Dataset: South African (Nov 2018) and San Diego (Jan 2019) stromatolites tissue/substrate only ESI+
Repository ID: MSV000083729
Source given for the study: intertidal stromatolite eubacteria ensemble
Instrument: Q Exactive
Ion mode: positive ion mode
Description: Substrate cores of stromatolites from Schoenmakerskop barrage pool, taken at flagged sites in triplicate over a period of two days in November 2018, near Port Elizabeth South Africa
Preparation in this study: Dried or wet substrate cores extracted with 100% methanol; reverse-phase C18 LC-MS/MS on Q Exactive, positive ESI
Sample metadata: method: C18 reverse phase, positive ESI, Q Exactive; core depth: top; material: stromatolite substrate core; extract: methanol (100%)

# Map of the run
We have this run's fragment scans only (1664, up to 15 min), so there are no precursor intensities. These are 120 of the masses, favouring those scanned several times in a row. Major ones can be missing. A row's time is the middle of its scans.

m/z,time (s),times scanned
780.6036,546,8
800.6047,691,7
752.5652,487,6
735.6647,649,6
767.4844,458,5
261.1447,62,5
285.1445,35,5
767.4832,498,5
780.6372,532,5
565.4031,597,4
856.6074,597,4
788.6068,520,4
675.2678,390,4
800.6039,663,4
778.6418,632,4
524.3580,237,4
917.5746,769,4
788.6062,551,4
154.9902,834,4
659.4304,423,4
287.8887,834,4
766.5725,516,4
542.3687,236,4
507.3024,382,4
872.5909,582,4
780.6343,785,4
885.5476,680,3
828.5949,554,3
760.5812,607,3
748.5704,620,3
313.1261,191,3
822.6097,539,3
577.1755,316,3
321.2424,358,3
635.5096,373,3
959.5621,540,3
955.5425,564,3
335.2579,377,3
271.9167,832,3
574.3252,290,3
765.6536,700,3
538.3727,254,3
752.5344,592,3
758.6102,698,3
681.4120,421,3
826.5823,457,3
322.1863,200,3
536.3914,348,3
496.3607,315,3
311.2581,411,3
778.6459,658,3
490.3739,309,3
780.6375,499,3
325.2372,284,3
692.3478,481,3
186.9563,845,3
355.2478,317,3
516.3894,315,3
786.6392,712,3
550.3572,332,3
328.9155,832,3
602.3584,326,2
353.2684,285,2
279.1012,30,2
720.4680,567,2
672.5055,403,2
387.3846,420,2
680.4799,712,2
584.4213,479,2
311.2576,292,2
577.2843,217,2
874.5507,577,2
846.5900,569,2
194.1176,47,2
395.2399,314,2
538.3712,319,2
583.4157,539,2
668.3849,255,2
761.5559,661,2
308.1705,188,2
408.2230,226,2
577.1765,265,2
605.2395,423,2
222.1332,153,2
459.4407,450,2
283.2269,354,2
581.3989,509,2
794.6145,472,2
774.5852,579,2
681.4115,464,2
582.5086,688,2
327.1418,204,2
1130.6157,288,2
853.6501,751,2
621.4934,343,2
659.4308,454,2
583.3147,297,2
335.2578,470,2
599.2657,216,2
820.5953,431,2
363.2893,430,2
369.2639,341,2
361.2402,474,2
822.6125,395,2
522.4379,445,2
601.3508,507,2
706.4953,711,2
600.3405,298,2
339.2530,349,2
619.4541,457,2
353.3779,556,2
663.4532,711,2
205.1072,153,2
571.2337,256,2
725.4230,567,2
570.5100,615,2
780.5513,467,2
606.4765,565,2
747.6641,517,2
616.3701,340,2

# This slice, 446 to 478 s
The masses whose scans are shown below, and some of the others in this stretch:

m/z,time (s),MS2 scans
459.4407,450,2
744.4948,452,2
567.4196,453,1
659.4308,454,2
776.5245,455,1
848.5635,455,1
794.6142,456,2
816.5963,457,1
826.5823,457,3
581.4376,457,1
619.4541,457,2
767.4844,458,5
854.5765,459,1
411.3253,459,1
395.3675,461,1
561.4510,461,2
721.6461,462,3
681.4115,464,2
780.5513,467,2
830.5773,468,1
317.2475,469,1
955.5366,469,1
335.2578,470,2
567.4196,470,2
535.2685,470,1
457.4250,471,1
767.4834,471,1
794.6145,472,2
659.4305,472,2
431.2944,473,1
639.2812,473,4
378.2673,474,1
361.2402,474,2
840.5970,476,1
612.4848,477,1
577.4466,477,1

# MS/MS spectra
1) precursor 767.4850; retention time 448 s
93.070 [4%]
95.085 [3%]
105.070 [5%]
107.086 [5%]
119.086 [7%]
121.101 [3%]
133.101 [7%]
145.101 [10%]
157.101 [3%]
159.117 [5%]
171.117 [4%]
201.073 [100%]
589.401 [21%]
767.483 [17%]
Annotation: Ion C47H68NaO7+, likely [M+Na]+ of C47H68O7; structure open. Confidence 0.93.
Fragment ions:
  105.070 C8H9+
  107.086 C8H11+
  119.086 C9H11+
  133.101 C10H13+
  145.101 C11H13+
  159.117 C12H15+
  201.073 C7H14NaO5+
  589.401 C40H54NaO2+ loss of C7H14O5
  767.483 C47H68NaO7+ precursor

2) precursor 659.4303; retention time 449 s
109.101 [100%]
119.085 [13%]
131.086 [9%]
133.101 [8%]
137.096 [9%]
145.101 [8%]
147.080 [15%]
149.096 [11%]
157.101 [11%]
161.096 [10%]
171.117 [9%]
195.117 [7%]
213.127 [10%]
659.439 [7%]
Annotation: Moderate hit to Fucoxanthin, C(=CC(C)=CC=CC=C(C)C=CC=C(C)C(=O)CC12OC1(C)CC(O)CC2(C)C)C=C(C)C=C=C1C(C)(C)CC(OC(C)=O)CC1(C)O; C42H58O6 as [M+H]+. The formula is firmer than the structure.
Fragment ions:
  109.101 C8H13+
  119.085 C9H11+
  131.086 C10H11+
  133.101 C10H13+
  137.096 C9H13O+
  145.101 C11H13+
  147.080 C10H11O+
  149.096 C10H13O+
  157.101 C12H13+
  161.096 C11H13O+
  171.117 C13H15+
  195.117 C15H15+
  213.127 C15H17O+

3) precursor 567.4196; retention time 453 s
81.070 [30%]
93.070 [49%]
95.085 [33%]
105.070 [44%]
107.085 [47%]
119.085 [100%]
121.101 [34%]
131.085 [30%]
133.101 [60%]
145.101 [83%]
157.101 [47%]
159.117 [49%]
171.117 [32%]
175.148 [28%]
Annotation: Ion formula C40H55O2+; adduct and structure open. Confidence 1.00.
Fragment ions:
  81.070 C6H9+
  93.070 C7H9+
  95.085 C7H11+
  105.070 C8H9+
  107.085 C8H11+
  119.085 C9H11+
  121.101 C9H13+
  131.085 C10H11+
  133.101 C10H13+
  145.101 C11H13+
  157.101 C12H13+
  159.117 C12H15+
  171.117 C13H15+
  175.148 C13H19+

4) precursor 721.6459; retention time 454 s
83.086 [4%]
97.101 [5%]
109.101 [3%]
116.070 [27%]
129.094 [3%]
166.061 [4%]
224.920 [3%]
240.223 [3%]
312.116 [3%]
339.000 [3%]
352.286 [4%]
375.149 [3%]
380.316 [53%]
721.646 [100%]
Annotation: Formula candidates: C44H85N2O5+ 0.73. Assuming C44H85N2O5+: peaks explained: 380.316 C23H42NO3+, 352.286 C21H38NO3+, 116.070 C5H10NO2+, 109.101 C8H13+, 97.101 C7H13+, 83.086 C6H11+.

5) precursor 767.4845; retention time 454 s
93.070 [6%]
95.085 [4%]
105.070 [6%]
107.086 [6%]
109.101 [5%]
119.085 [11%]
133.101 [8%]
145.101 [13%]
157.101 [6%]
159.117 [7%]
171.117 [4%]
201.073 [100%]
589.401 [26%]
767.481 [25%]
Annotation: Ion C47H68NaO7+, likely [M+Na]+ of C47H68O7; structure open. Confidence 0.93. Likely class: Prenol lipids.
Fragment ions:
  93.070 C7H9+
  95.085 C7H11+
  105.070 C8H9+
  107.086 C8H11+
  109.101 C8H13+
  119.085 C9H11+
  133.101 C10H13+
  145.101 C11H13+
  157.101 C12H13+
  159.117 C12H15+
  171.117 C13H15+
  201.073 C7H14NaO5+
  589.401 C40H54NaO2+ loss of C7H14O5
  767.481 C47H68NaO7+ precursor

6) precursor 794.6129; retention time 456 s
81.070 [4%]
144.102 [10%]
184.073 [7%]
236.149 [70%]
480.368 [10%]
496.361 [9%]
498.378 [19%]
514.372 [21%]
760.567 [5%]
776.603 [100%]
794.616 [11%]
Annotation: Mass differences fit H2O to 776.603. Fragments with one fitting formula: 144.102 C7H14NO2+.

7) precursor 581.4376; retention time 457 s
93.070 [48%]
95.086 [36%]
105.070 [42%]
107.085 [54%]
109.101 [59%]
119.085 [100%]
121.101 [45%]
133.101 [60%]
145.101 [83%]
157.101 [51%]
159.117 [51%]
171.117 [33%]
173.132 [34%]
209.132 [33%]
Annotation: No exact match. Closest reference: Zeaxanthin, CC(C=CC=C(C)C=CC1=C(C)CC(O)CC1(C)C)=CC=CC=C(C)C=CC=C(C)C=CC1=C(C)CC(O)CC1(C)C ([M+H]+ 569.4353), shifted by +12.0000 (+C). (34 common, 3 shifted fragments) That gives C41H56O2 ([M+H]+). The scaffold is a hypothesis.
Fragment ions:
  93.070 C7H9+
  95.086 C7H11+
  105.070 C8H9+
  107.085 C8H11+
  109.101 C8H13+
  119.085 C9H11+
  121.101 C9H13+
  133.101 C10H13+
  145.101 C11H13+
  157.101 C12H13+
  159.117 C12H15+
  171.117 C13H15+
  173.132 C13H17+
  209.132 C16H17+

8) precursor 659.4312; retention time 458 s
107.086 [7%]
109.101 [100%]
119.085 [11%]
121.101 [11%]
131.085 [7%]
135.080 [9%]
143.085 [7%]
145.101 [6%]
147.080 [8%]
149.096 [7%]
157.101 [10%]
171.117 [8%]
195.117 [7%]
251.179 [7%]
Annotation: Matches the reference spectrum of Fucoxanthin. Formula C42H58O6, ion [M+H]+, structure CC(=O)OC1CC(C)(C)C(=C=CC(C)=CC=CC(C)=CC=CC=C(C)C=CC=C(C)C(=O)CC23OC2(C)CC(O)CC3(C)C)C(C)(O)C1.
Fragment ions:
  107.086 C8H11+
  109.101 C8H13+
  119.085 C9H11+
  121.101 C9H13+
  131.085 C10H11+
  135.080 C9H11O+
  143.085 C11H11+
  145.101 C11H13+
  147.080 C10H11O+
  149.096 C10H13O+
  157.101 C12H13+
  171.117 C13H15+
  195.117 C15H15+
  251.179 C19H23+

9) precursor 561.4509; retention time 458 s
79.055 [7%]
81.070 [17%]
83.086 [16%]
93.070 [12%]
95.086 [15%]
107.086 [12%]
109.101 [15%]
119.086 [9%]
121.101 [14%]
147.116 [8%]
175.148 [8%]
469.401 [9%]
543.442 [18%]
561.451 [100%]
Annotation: Level 4: C35H61O5+.
Fragment ions:
  79.055 C6H7+
  81.070 C6H9+
  83.086 C6H11+
  93.070 C7H9+
  95.086 C7H11+
  107.086 C8H11+
  109.101 C8H13+
  119.086 C9H11+
  121.101 C9H13+
  147.116 C11H15+
  175.148 C13H19+
  543.442 C35H59O4+ loss of H2O
  561.451 C35H61O5+ precursor

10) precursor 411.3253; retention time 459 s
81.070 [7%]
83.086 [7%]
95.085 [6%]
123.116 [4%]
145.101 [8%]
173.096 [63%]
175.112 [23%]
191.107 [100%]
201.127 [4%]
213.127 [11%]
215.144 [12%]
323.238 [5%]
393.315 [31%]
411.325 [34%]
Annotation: Ion formula C28H43O2+; adduct and structure open. Confidence 1.00.
Fragment ions:
  81.070 C6H9+
  83.086 C6H11+
  95.085 C7H11+
  123.116 C9H15+
  145.101 C11H13+
  173.096 C12H13O+
  175.112 C12H15O+
  191.107 C12H15O2+
  201.127 C14H17O+
  213.127 C15H17O+ loss of C13H26O
  215.144 C15H19O+ loss of C13H24O
  323.238 C23H31O+ loss of C5H12O
  393.315 C28H41O+ loss of H2O
  411.325 C28H43O2+ precursor

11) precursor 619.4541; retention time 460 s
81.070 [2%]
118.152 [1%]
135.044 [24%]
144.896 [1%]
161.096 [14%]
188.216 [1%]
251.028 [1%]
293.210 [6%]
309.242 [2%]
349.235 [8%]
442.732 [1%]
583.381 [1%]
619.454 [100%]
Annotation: Fragments with one fitting formula: 81.070 C6H9+. Formula candidates: C35H64NaO7+ 0.20.

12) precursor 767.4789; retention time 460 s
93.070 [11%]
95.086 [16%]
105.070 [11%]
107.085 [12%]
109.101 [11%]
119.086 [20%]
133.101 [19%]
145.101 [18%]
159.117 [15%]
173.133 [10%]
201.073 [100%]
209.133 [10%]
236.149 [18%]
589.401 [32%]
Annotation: Fragments with one fitting formula: 173.133 C13H17+, 159.117 C12H15+, 145.101 C11H13+, 133.101 C10H13+, 119.086 C9H11+, 109.101 C8H13+, 107.085 C8H11+, 105.070 C8H9+, 95.086 C7H11+, 93.070 C7H9+.

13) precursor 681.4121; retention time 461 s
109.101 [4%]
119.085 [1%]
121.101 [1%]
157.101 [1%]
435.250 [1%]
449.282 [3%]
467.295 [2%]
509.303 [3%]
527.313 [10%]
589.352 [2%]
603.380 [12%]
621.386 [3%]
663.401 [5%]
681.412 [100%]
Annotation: Ion C42H58NaO6+, likely [M+Na]+ of C42H58O6; structure open. Confidence 0.98. Likely class: Prenol lipids.
Fragment ions:
  109.101 C8H13+
  119.085 C9H11+
  121.101 C9H13+
  157.101 C12H13+
  435.250 C26H36NaO4+
  449.282 C31H38NaO+
  467.295 C33H39O2+
  509.303 C33H42NaO3+ loss of C9H16O3
  527.313 C33H44NaO4+ loss of C9H14O2
  603.380 C40H52NaO3+ loss of C2H6O3
  663.401 C42H56NaO5+ loss of H2O
  681.412 C42H58NaO6+ precursor

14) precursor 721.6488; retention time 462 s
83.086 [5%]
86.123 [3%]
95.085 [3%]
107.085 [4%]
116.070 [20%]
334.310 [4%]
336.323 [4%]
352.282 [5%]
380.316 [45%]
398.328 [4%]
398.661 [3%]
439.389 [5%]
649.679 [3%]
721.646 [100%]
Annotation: Fragments with one fitting formula: 116.070 C5H10NO2+, 107.085 C8H11+, 95.085 C7H11+, 83.086 C6H11+.

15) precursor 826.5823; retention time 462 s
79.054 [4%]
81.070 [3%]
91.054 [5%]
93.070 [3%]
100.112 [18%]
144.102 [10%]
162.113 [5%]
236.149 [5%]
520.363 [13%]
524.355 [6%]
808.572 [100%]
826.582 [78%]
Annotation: Mass differences fit H2O to 808.572. Fragments with one fitting formula: 144.102 C7H14NO2+, 100.112 C6H14N+, 91.054 C7H7+.

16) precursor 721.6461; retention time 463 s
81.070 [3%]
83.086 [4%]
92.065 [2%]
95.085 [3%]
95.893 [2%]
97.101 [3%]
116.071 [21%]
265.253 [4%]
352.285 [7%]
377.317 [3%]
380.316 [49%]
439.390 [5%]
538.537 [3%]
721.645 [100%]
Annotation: Formula candidates: C44H85N2O5+ 0.58. Assuming C44H85N2O5+: peaks explained: 439.390 C26H51N2O3+, 380.316 C23H42NO3+, 377.317 C23H41N2O2+, 352.285 C21H38NO3+, 265.253 C18H33O+, 116.071 C5H10NO2+, 97.101 C7H13+, 95.085 C7H11+, 83.086 C6H11+, 81.070 C6H9+.

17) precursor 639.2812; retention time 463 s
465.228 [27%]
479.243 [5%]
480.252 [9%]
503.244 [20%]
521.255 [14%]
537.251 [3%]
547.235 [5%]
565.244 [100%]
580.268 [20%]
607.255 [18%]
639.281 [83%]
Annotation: Best ion formula, uncertain: C36H39N4O7+. Confidence 0.61.
Fragment ions:
  480.252 C32H34NO3+ loss of C4H5N3O4
  547.235 C33H31N4O4+ loss of C3H8O3
  565.244 C33H33N4O5+ loss of C3H6O2
  607.255 C35H35N4O6+ loss of CH4O
  639.281 C36H39N4O7+ precursor

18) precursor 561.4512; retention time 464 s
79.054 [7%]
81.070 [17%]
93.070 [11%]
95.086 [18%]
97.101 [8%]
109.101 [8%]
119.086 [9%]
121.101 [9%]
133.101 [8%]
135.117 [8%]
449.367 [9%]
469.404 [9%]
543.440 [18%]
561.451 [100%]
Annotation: Level 4: C35H61O5+.
Fragment ions:
  79.054 C6H7+
  81.070 C6H9+
  93.070 C7H9+
  95.086 C7H11+
  97.101 C7H13+
  109.101 C8H13+
  119.086 C9H11+
  121.101 C9H13+
  133.101 C10H13+
  135.117 C10H15+
  469.404 C32H53O2+ loss of C3H8O3
  543.440 C35H59O4+ loss of H2O
  561.451 C35H61O5+ precursor

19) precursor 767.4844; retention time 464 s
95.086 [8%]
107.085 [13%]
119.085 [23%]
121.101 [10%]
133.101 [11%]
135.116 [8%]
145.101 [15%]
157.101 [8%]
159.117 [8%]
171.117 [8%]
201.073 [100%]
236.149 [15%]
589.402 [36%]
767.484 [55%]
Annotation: Ion C47H68NaO7+, likely [M+Na]+ of C47H68O7; structure open. Confidence 0.92. Likely class: Prenol lipids.
Fragment ions:
  95.086 C7H11+
  107.085 C8H11+
  119.085 C9H11+
  121.101 C9H13+
  133.101 C10H13+
  135.116 C10H15+
  145.101 C11H13+
  157.101 C12H13+
  159.117 C12H15+
  171.117 C13H15+
  201.073 C7H14NaO5+
  589.402 C40H54NaO2+ loss of C7H14O5
  767.484 C47H68NaO7+ precursor

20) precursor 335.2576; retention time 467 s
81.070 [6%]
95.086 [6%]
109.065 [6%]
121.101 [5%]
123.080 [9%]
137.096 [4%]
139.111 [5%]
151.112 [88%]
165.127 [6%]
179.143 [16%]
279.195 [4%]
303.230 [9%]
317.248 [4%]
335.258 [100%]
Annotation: Ion C21H35O3+, likely [M+H]+ of C21H34O3; structure open. Confidence 0.82.
Possible structures for C21H34O3 [M+H]+ (probability):
  CCCc1oc(C=CCCCCCCCCC(=O)OC)c(C)c1C (in silico), p=0.16
  COC(=O)CC(C)CCC1(C)C2=C(CCC1C)C(C)(C)C(=O)CC2, p=0.03
  something else, p=0.81
Fragment ions:
  81.070 C6H9+
  95.086 C7H11+
  109.065 C7H9O+
  121.101 C9H13+
  123.080 C8H11O+
  137.096 C9H13O+ loss of C12H22O2
  139.111 C9H15O+ loss of C12H20O2
  151.112 C10H15O+ loss of C11H20O2
  165.127 C11H17O+ loss of C10H18O2
  179.143 C12H19O+ loss of C9H16O2
  279.195 C17H27O3+ loss of C4H8
  317.248 C21H33O2+ loss of H2O
  335.258 C21H35O3+ precursor

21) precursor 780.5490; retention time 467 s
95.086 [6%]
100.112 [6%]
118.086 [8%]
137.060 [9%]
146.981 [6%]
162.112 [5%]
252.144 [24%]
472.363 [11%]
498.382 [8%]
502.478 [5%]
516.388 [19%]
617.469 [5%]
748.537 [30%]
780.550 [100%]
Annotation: Best ion formula, uncertain: C42H80NNaO8P+. This ion alone may not settle the call.

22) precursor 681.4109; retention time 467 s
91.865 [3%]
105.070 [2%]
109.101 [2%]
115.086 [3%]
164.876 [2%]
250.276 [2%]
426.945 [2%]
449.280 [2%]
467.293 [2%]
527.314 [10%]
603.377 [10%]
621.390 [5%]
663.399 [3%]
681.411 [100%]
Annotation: Ion C42H58NaO6+, likely [M+Na]+ of C42H58O6; structure open.

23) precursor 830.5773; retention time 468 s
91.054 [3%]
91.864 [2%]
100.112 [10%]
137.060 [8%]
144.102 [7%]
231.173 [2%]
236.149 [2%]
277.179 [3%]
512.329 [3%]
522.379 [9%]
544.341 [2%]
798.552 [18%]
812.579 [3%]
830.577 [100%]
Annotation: Mass differences fit CH4O to 798.552. Fragments with one fitting formula: 144.102 C7H14NO2+, 100.112 C6H14N+, 91.054 C7H7+.

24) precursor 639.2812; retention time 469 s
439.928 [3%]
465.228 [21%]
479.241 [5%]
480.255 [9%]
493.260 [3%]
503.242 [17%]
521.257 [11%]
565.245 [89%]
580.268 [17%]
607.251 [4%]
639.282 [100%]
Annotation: Best ion formula, uncertain: C36H39N4O7+. Confidence 0.61.
Fragment ions:
  480.255 C32H34NO3+ loss of C4H5N3O4
  521.257 C34H35NO4+•
  565.245 C33H33N4O5+ loss of C3H6O2
  639.282 C36H39N4O7+ precursor

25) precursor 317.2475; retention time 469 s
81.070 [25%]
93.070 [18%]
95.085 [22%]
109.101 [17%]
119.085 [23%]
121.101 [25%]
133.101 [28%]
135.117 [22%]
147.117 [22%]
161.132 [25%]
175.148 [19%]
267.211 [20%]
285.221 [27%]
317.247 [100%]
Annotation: Ion formula C21H33O2+; adduct and structure open. Confidence 1.00.
Fragment ions:
  81.070 C6H9+
  93.070 C7H9+
  95.085 C7H11+
  109.101 C8H13+
  119.085 C9H11+ loss of C12H22O2
  121.101 C9H13+ loss of C12H20O2
  133.101 C10H13+ loss of C11H20O2
  135.117 C10H15+ loss of C11H18O2
  147.117 C11H15+ loss of C10H18O2
  161.132 C12H17+ loss of C9H16O2
  175.148 C13H19+ loss of C8H14O2
  267.211 C20H27+
  285.221 C20H29O+ loss of CH4O
  317.247 C21H33O2+ precursor

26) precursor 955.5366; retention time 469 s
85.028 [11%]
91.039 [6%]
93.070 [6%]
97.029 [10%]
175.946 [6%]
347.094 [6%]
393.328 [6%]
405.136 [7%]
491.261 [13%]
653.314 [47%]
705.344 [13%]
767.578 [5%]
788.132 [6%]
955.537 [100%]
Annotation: Fragments with one fitting formula: 97.029 C5H5O2+, 93.070 C7H9+, 91.039 C3H7O3+, 85.028 C4H5O2+.

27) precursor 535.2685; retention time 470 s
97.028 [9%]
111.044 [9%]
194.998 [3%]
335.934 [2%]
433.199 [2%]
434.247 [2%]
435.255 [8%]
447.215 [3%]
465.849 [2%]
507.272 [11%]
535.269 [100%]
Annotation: Best ion formula, uncertain: C32H39O7+. Confidence 0.63.
Fragment ions:
  97.028 C5H5O2+
  111.044 C6H7O2+
  434.247 C28H34O4+•
  447.215 C28H31O5+ loss of C4H8O2
  507.272 C31H39O6+ loss of CO
  535.269 C32H39O7+ precursor

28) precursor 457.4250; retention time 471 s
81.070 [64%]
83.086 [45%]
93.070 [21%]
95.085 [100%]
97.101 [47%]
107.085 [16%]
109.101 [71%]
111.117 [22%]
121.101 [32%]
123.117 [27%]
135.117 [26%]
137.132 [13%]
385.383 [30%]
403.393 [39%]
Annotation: Ion C28H57O4+, likely [M+H]+ of C28H56O4; structure open. Confidence 0.91.
Possible structures for C28H56O4 [M+H]+ (probability):
  2-[1,2,2-tris(2-hydroxyethyl)cycloicosyl]ethanol, OCCC1(CCO)CCCCCCCCCCCCCCCCCCC1(CCO)CCO, p=0.17
  [1,2,2-tris(hydroxymethyl)cyclotetracosyl]methanol, OCC1(CO)CCCCCCCCCCCCCCCCCCCCCCC1(CO)CO, p=0.04
  something else, p=0.79
Fragment ions:
  81.070 C6H9+
  83.086 C6H11+
  93.070 C7H9+
  95.085 C7H11+
  97.101 C7H13+
  107.085 C8H11+
  109.101 C8H13+
  111.117 C8H15+
  121.101 C9H13+
  123.117 C9H15+
  135.117 C10H15+
  137.132 C10H17+
  385.383 C28H49+
  403.393 C28H51O+ loss of 3 H2O

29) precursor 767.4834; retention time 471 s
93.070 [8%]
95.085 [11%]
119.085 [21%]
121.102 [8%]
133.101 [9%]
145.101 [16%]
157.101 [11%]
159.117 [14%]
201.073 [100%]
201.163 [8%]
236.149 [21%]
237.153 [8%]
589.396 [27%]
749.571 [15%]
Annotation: Ion C47H68NaO7+, likely [M+Na]+ of C47H68O7; structure open. Confidence 0.89. Likely class: Prenol lipids.
Fragment ions:
  93.070 C7H9+
  95.085 C7H11+
  119.085 C9H11+
  121.102 C9H13+
  133.101 C10H13+
  145.101 C11H13+
  157.101 C12H13+
  159.117 C12H15+
  201.073 C7H14NaO5+
  201.163 C15H21+

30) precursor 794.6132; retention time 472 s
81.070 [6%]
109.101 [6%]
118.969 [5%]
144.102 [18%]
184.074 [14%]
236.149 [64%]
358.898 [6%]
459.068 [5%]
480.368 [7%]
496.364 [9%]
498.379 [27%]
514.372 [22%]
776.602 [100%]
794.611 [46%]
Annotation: Mass differences fit H2O to 776.602. Fragments with one fitting formula: 144.102 C7H14NO2+, 109.101 C8H13+, 81.070 C6H9+.

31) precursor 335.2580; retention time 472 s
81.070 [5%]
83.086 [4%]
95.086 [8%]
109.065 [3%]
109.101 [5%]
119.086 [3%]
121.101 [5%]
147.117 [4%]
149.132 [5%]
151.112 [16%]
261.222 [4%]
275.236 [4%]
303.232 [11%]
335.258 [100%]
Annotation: Ion formula C21H35O3+; adduct and structure open. Confidence 1.00.
Fragment ions:
  81.070 C6H9+
  83.086 C6H11+
  95.086 C7H11+
  109.065 C7H9O+
  109.101 C8H13+
  119.086 C9H11+
  121.101 C9H13+
  147.117 C11H15+ loss of C10H20O3
  149.132 C11H17+ loss of C10H18O3
  151.112 C10H15O+ loss of C11H20O2
  261.222 C18H29O+ loss of C3H6O2
  275.236 C19H31O+ loss of C2H4O2
  303.232 C20H31O2+ loss of CH4O
  335.258 C21H35O3+ precursor

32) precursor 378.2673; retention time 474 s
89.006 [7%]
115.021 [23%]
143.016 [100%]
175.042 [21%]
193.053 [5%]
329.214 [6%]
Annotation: Ion formula C19H40NO4S+; adduct and structure open. Confidence 0.97. Likely class: Carboxylic acids and derivatives.
Fragment ions:
  89.006 C3H5OS+
  115.021 C5H7OS+
  143.016 C6H7O2S+
  175.042 C7H11O3S+
  193.053 C7H13O4S+ loss of C12H27N
  329.214 C18H33O3S+

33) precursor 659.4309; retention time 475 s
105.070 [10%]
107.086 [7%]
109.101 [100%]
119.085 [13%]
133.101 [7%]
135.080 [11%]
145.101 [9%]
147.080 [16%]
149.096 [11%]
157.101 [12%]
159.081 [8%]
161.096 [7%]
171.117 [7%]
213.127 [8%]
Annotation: Neutral formula C42H58O6 ([M+H]+); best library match Fucoxanthin, SMILES CC(=O)OC1CC(C)(C)C(=C=CC(C)=CC=CC(C)=CC=CC=C(C)C=CC=C(C)C(=O)CC23OC2(C)CC(O)CC3(C)C)C(C)(O)C1. Stereochemistry is not determined.
Fragment ions:
  105.070 C8H9+
  107.086 C8H11+
  109.101 C8H13+
  119.085 C9H11+
  133.101 C10H13+
  135.080 C9H11O+
  145.101 C11H13+
  147.080 C10H11O+
  149.096 C10H13O+
  157.101 C12H13+
  159.081 C11H11O+
  161.096 C11H13O+
  171.117 C13H15+
  213.127 C15H17O+

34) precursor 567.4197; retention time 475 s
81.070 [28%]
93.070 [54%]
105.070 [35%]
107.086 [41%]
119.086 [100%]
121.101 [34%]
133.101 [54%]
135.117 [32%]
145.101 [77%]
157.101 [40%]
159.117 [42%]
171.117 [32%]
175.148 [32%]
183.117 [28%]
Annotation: Ion formula C40H55O2+; adduct and structure open. Confidence 1.00.
Fragment ions:
  81.070 C6H9+
  93.070 C7H9+
  105.070 C8H9+
  107.086 C8H11+
  119.086 C9H11+
  121.101 C9H13+
  133.101 C10H13+
  135.117 C10H15+
  145.101 C11H13+
  157.101 C12H13+
  159.117 C12H15+
  171.117 C13H15+
  175.148 C13H19+
  183.117 C14H15+

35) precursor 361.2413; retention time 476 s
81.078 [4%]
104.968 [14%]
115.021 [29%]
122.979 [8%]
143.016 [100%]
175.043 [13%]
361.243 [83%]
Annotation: Ion C19H37O4S+, likely [M+H]+ of C19H36O4S; structure open. Confidence 0.75.
Possible structures for C19H36O4S [M+H]+ (probability):
  methyl 3-(3-dodecoxy-3-oxopropyl)sulfanylpropanoate, CCCCCCCCCCCCOC(=O)CCSCCC(=O)OC, p=0.51
  3-(3-oxo-3-tridecoxypropyl)sulfanylpropanoic acid, CCCCCCCCCCCCCOC(=O)CCSCCC(=O)O, p=0.04
  something else, p=0.45
Fragment ions:
  115.021 C5H7OS+
  143.016 C6H7O2S+
  175.043 C7H11O3S+ loss of C12H26O
  361.243 C19H37O4S+ precursor

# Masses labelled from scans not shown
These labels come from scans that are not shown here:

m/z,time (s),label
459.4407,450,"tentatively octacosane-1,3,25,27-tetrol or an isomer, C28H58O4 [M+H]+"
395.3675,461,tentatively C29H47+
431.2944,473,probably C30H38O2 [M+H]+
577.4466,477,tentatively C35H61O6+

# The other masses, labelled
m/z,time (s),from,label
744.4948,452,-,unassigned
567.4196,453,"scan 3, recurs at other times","C40H55O2+ (perhaps background, or a peak's tail)"
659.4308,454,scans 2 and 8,"putatively Fucoxanthin, C42H58O6 [M+H]+"
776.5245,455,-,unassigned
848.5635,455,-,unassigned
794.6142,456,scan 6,unassigned
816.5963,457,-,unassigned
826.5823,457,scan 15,unassigned
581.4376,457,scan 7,probably C41H56O2 [M+H]+
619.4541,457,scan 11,unassigned
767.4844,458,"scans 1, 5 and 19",probably C47H68O7 [M+Na]+
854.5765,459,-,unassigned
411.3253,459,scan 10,C28H43O2+
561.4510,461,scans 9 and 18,C35H61O5+
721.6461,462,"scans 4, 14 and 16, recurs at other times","unassigned (perhaps background, or a peak's tail)"
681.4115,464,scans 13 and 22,probably C42H58O6 [M+Na]+
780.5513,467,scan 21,tentatively C42H80NNaO8P+
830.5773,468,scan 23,unassigned
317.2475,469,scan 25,C21H33O2+
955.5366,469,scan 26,unassigned
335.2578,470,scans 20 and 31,probably C21H34O3 [M+H]+
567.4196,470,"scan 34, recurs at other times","C40H55O2+ (perhaps background, or a peak's tail)"
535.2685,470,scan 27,tentatively C32H39O7+
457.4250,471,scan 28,probably C28H56O4 [M+H]+
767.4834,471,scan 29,probably C47H68O7 [M+Na]+
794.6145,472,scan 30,unassigned
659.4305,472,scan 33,"putatively Fucoxanthin, C42H58O6 [M+H]+"
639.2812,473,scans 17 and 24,tentatively C36H39N4O7+
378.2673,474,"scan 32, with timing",probably [M+NH4]+ of the molecule that gives 361.2402 (C19H36O4S)
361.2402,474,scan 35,probably C19H36O4S [M+H]+
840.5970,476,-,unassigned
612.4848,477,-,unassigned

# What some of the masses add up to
- At 474 s, 2 masses probably come from one molecule, C19H36O4S: 361.2402 [M+H]+ and 378.2673 [M+NH4]+.